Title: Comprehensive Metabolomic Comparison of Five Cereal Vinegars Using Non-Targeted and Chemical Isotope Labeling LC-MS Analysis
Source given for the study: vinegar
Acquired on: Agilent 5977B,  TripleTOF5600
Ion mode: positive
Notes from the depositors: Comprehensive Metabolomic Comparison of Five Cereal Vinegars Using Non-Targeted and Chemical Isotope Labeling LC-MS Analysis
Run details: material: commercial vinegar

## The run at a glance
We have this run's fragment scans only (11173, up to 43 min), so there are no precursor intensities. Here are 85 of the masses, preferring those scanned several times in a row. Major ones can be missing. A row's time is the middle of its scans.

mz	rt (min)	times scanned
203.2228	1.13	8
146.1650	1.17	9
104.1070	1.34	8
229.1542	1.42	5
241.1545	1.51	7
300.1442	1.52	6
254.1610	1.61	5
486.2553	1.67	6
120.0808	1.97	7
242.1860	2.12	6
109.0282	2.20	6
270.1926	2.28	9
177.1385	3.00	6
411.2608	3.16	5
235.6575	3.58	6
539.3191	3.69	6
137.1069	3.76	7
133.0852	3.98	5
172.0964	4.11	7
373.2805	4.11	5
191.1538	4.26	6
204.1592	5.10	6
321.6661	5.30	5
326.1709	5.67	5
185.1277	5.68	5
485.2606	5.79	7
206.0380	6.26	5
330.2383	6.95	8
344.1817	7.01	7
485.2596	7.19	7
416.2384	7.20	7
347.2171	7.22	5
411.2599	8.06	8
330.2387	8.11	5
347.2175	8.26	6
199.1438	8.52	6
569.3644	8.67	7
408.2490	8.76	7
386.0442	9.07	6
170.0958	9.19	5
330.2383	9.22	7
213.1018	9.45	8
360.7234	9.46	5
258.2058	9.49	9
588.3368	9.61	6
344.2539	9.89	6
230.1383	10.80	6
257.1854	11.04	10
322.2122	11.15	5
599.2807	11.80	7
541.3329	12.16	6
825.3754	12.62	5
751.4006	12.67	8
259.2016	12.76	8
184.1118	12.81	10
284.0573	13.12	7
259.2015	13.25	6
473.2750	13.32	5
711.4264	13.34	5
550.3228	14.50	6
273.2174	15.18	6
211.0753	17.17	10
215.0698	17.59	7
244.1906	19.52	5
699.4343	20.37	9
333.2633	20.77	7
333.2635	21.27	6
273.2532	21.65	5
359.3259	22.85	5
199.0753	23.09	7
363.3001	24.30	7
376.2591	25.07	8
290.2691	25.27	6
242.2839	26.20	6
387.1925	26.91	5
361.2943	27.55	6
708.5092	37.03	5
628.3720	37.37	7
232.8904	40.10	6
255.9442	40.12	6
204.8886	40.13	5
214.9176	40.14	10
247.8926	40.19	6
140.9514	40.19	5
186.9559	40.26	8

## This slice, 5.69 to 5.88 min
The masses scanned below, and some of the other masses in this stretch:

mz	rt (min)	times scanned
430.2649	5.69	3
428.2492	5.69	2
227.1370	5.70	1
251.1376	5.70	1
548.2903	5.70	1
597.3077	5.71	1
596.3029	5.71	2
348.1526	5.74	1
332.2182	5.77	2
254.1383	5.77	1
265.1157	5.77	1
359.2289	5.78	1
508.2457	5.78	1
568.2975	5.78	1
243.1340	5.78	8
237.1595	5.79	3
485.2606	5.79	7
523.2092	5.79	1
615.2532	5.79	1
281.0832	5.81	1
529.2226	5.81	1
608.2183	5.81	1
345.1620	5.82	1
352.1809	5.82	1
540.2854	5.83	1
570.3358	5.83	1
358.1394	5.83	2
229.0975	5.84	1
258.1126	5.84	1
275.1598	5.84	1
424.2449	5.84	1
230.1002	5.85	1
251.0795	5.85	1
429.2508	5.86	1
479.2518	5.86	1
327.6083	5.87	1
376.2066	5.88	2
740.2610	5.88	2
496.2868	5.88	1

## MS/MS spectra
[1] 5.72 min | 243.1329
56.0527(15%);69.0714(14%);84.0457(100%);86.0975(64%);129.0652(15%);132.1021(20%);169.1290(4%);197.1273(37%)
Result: C11H19N2O4+; most likely C11H18N2O4 as [M+H]+. No structure assigned. (p = 0.82). Likely class: Carboxylic acids and derivatives.
Candidates for C11H18N2O4 [M+H]+, with the chance of each:
3-(5-butan-2-yl-3,6-dioxopiperazin-2-yl)propanoic acid, CCC(C)C1NC(=O)C(CCC(=O)O)NC1=O, p=5%
PyroglutamylIsoleucine, CCC(C)C(NC(=O)C1CCC(=O)N1)C(=O)O, p=5%
Pyroglutamylleucine, CC(C)CC(NC(=O)C1CCC(=O)N1)C(=O)O, p=5%
not listed, p=85%
Peak formulas, by exact mass:
m/z 86.0975 C5H12N+
m/z 129.0652 C5H9N2O2+
m/z 132.1021 C6H14NO2+
m/z 197.1273 C10H17N2O2+

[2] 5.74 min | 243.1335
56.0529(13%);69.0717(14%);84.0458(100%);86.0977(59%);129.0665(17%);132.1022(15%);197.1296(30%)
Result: C11H19N2O4+; most likely C11H18N2O4 as [M+H]+. No structure assigned.

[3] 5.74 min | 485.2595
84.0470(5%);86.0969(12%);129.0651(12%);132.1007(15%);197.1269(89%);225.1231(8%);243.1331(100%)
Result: Best ion formula, uncertain: C22H37N4O8+. (p = 0.90).
Peak formulas, by exact mass:
m/z 86.0969 C5H12N+
m/z 129.0651 C5H9N2O2+
m/z 225.1231 C11H17N2O3+
m/z 243.1331 C11H19N2O4+

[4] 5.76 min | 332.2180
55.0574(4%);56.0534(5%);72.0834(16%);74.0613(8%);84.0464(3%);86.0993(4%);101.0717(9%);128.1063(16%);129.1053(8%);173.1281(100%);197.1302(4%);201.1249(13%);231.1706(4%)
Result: C15H30N3O5+; most likely C15H29N3O5 as [M+H]+. No structure assigned. (p = 0.98).
Candidates for C15H29N3O5 [M+H]+, with the chance of each:
Thr-Val-Leu, CC(C)CC(NC(=O)C(NC(=O)C(N)C(C)O)C(C)C)C(=O)O, p=21%
Thr-Val-Ile, CCC(C)C(NC(=O)C(NC(=O)C(N)C(C)O)C(C)C)C(=O)O, p=9%
not listed, p=70%
Peak formulas, by exact mass:
m/z 74.0613 C3H8NO+
m/z 101.0717 C4H9N2O+
m/z 128.1063 C7H14NO+
m/z 173.1281 C8H17N2O2+
m/z 197.1302 C10H17N2O2+
m/z 201.1249 C9H17N2O3+

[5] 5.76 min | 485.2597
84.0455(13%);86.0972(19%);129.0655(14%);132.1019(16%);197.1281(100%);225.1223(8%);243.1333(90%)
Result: Best ion formula, uncertain: C22H37N4O8+. (p = 0.90).
Peak formulas, by exact mass:
m/z 84.0455 C4H6NO+
m/z 86.0972 C5H12N+
m/z 129.0655 C5H9N2O2+
m/z 132.1019 C6H14NO2+
m/z 197.1281 C10H17N2O2+
m/z 225.1223 C11H17N2O3+
m/z 243.1333 C11H19N2O4+

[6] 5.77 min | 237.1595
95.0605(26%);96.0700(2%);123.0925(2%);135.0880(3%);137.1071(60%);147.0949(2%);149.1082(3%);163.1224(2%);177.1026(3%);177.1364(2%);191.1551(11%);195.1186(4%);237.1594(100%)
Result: Best ion formula, uncertain: C13H21N2O2+. (p = 0.73).
Candidates for C13H20N2O2 [M+H]+, with the chance of each:
CCCC(C(=O)O)n1c(C)nc2c1CCCC2, p=6%
Cc1nc2c(n1C(C(=O)O)C(C)C)CCCC2, p=4%
not listed, p=90%
Peak formulas, by exact mass:
m/z 95.0605 C5H7N2+
m/z 137.1071 C8H13N2+
m/z 149.1082 C9H13N2+
m/z 177.1026 C10H13N2O+
m/z 191.1551 C12H19N2+
m/z 237.1594 C13H21N2O2+ (precursor)

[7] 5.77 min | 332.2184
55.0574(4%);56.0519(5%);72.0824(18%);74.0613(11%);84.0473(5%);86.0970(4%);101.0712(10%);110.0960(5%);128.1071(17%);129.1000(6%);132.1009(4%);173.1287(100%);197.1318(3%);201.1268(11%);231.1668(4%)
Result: C15H30N3O5+; most likely C15H29N3O5 as [M+H]+. No structure assigned. (p = 0.97).
Candidates for C15H29N3O5 [M+H]+, with the chance of each:
Thr-Val-Leu, CC(C)CC(NC(=O)C(NC(=O)C(N)C(C)O)C(C)C)C(=O)O, p=21%
Thr-Val-Ile, CCC(C)C(NC(=O)C(NC(=O)C(N)C(C)O)C(C)C)C(=O)O, p=9%
not listed, p=70%
Peak formulas, by exact mass:
m/z 74.0613 C3H8NO+
m/z 101.0712 C4H9N2O+
m/z 110.0960 C7H12N+
m/z 128.1071 C7H14NO+
m/z 132.1009 C6H14NO2+
m/z 173.1287 C8H17N2O2+
m/z 201.1268 C14H17O+

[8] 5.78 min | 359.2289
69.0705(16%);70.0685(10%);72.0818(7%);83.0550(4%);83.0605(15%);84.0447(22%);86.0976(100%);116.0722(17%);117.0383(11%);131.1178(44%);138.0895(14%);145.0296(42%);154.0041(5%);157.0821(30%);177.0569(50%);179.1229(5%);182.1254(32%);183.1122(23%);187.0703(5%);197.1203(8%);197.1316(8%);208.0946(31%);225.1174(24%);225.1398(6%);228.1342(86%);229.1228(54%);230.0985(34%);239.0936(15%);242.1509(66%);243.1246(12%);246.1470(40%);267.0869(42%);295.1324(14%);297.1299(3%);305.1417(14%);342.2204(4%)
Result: Best ion formula, uncertain: C16H31N4O5+. Another ion of the same compound would help confirm this. (p = 0.88).
Peak formulas, by exact mass:
m/z 69.0705 C5H9+
m/z 72.0818 C4H10N+
m/z 83.0605 C4H7N2+
m/z 84.0447 C4H6NO+
m/z 86.0976 C5H12N+
m/z 131.1178 C6H15N2O+
m/z 138.0895 C6H10N4+•
m/z 145.0296 C9H5O2+
m/z 177.0569 C13H7N+•
m/z 183.1122 C9H15N2O2+
m/z 187.0703 C7H11N2O4+
m/z 208.0946 C6H14N3O5+
m/z 225.1398 C15H17N2+
m/z 228.1342 C10H18N3O3+
m/z 242.1509 C11H20N3O3+

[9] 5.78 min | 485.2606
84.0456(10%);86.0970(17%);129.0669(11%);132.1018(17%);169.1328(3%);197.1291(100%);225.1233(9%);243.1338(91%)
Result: Best ion formula, uncertain: C22H37N4O8+. (p = 0.90). Likely class: Carboxylic acids and derivatives.
Peak formulas, by exact mass:
m/z 84.0456 C4H6NO+
m/z 86.0970 C5H12N+
m/z 129.0669 C5H9N2O2+
m/z 132.1018 C6H14NO2+
m/z 197.1291 C10H17N2O2+
m/z 225.1233 C11H17N2O3+
m/z 243.1338 C11H19N2O4+

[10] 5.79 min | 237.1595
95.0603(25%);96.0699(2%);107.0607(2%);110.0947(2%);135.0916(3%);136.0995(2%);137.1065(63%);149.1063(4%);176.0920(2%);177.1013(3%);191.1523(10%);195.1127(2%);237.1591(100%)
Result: Best ion formula, uncertain: C13H21N2O2+. (p = 0.73).
Candidates for C13H20N2O2 [M+H]+, with the chance of each:
CCCC(C(=O)O)n1c(C)nc2c1CCCC2, p=6%
Cc1nc2c(n1C(C(=O)O)C(C)C)CCCC2, p=4%
not listed, p=90%
Peak formulas, by exact mass:
m/z 95.0603 C5H7N2+
m/z 135.0916 C8H11N2+
m/z 137.1065 C8H13N2+
m/z 149.1063 C9H13N2+
m/z 177.1013 C10H13N2O+
m/z 237.1591 C13H21N2O2+ (precursor)

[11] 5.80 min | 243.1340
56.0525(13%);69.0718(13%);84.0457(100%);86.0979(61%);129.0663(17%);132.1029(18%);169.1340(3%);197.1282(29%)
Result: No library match. Formula: undetermined. Mass differences fit CH2O2 to 197.1282. Small ions: 132.1029 C6H14NO2+, 84.0457 C4H6NO+.

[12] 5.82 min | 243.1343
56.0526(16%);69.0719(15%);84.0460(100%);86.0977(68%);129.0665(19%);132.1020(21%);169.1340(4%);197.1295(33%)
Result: C11H19N2O4+; most likely C11H18N2O4 as [M+H]+. No structure assigned. (p = 0.82).
Candidates for C11H18N2O4 [M+H]+, with the chance of each:
3-(5-butan-2-yl-3,6-dioxopiperazin-2-yl)propanoic acid, CCC(C)C1NC(=O)C(CCC(=O)O)NC1=O, p=5%
PyroglutamylIsoleucine, CCC(C)C(NC(=O)C1CCC(=O)N1)C(=O)O, p=5%
Pyroglutamylleucine, CC(C)CC(NC(=O)C1CCC(=O)N1)C(=O)O, p=5%
not listed, p=85%
Peak formulas, by exact mass:
m/z 86.0977 C5H12N+
m/z 129.0665 C5H9N2O2+
m/z 132.1020 C6H14NO2+
m/z 169.1340 C9H17N2O+
m/z 197.1295 C10H17N2O2+

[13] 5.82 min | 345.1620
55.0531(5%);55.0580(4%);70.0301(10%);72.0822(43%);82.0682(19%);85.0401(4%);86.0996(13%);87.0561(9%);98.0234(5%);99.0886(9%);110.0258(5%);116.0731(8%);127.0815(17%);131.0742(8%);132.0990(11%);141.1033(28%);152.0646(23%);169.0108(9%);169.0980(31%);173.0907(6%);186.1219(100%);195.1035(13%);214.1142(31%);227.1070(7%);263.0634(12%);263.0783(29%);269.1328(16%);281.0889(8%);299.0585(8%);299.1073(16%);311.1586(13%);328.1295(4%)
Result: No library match. Formula: undetermined. Small ions: 141.1033 C7H13N2O+, 87.0561 C3H7N2O+, 55.0531 C4H7+.

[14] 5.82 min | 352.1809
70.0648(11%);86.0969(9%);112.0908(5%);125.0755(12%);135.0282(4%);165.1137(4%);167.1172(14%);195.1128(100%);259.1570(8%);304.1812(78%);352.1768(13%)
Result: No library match. Formula: undetermined. Small ions: 86.0969 C5H12N+, 70.0648 C4H8N+.

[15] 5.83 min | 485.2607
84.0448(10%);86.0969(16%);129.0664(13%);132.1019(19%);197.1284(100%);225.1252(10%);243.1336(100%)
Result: Best ion formula, uncertain: C22H37N4O8+. (p = 0.90).
Peak formulas, by exact mass:
m/z 84.0448 C4H6NO+
m/z 86.0969 C5H12N+
m/z 129.0664 C5H9N2O2+
m/z 132.1019 C6H14NO2+
m/z 197.1284 C10H17N2O2+
m/z 225.1252 C11H17N2O3+
m/z 243.1336 C11H19N2O4+

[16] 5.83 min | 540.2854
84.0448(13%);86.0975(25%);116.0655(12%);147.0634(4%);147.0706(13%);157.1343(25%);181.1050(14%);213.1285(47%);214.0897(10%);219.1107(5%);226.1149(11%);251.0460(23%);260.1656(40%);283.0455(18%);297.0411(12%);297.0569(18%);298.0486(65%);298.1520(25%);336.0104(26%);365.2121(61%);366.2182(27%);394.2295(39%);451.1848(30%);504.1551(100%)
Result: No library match. Formula: undetermined. Mass differences fit C6H10O4 to 394.2295. Small ions: 157.1343 C8H17N2O+, 86.0975 C5H12N+, 84.0448 C4H6NO+.

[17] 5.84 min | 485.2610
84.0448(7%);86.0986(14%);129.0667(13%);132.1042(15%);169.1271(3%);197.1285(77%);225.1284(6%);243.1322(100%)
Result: Best ion formula, uncertain: C22H37N4O8+. Another ion of the same compound would help confirm this.

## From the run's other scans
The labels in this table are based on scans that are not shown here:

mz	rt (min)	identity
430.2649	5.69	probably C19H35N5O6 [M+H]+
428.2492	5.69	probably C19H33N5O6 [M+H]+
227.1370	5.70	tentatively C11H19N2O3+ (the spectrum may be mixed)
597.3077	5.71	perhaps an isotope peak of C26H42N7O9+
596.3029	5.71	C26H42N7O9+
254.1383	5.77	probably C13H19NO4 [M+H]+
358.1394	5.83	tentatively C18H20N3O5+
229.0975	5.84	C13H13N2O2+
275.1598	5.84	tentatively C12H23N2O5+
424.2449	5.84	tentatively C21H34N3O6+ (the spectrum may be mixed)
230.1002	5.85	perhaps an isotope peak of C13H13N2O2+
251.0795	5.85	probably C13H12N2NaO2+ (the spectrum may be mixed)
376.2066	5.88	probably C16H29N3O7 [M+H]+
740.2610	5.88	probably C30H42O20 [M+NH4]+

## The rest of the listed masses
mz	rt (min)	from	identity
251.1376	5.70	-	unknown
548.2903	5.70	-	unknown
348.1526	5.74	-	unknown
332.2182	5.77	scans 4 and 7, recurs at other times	probably C15H29N3O5 [M+H]+ (perhaps background, or a peak's tail)
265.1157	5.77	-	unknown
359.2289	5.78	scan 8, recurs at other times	tentatively C16H31N4O5+ (perhaps background, or a peak's tail)
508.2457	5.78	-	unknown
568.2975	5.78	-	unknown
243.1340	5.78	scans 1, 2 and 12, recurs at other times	probably C11H18N2O4 [M+H]+ (perhaps background, or a peak's tail)
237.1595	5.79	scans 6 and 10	tentatively C13H21N2O2+
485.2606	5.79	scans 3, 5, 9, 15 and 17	tentatively C22H37N4O8+
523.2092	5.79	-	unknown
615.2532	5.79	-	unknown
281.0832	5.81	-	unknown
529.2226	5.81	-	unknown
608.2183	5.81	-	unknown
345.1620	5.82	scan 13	unknown
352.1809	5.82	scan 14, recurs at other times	unknown (perhaps background, or a peak's tail)
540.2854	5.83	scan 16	unknown
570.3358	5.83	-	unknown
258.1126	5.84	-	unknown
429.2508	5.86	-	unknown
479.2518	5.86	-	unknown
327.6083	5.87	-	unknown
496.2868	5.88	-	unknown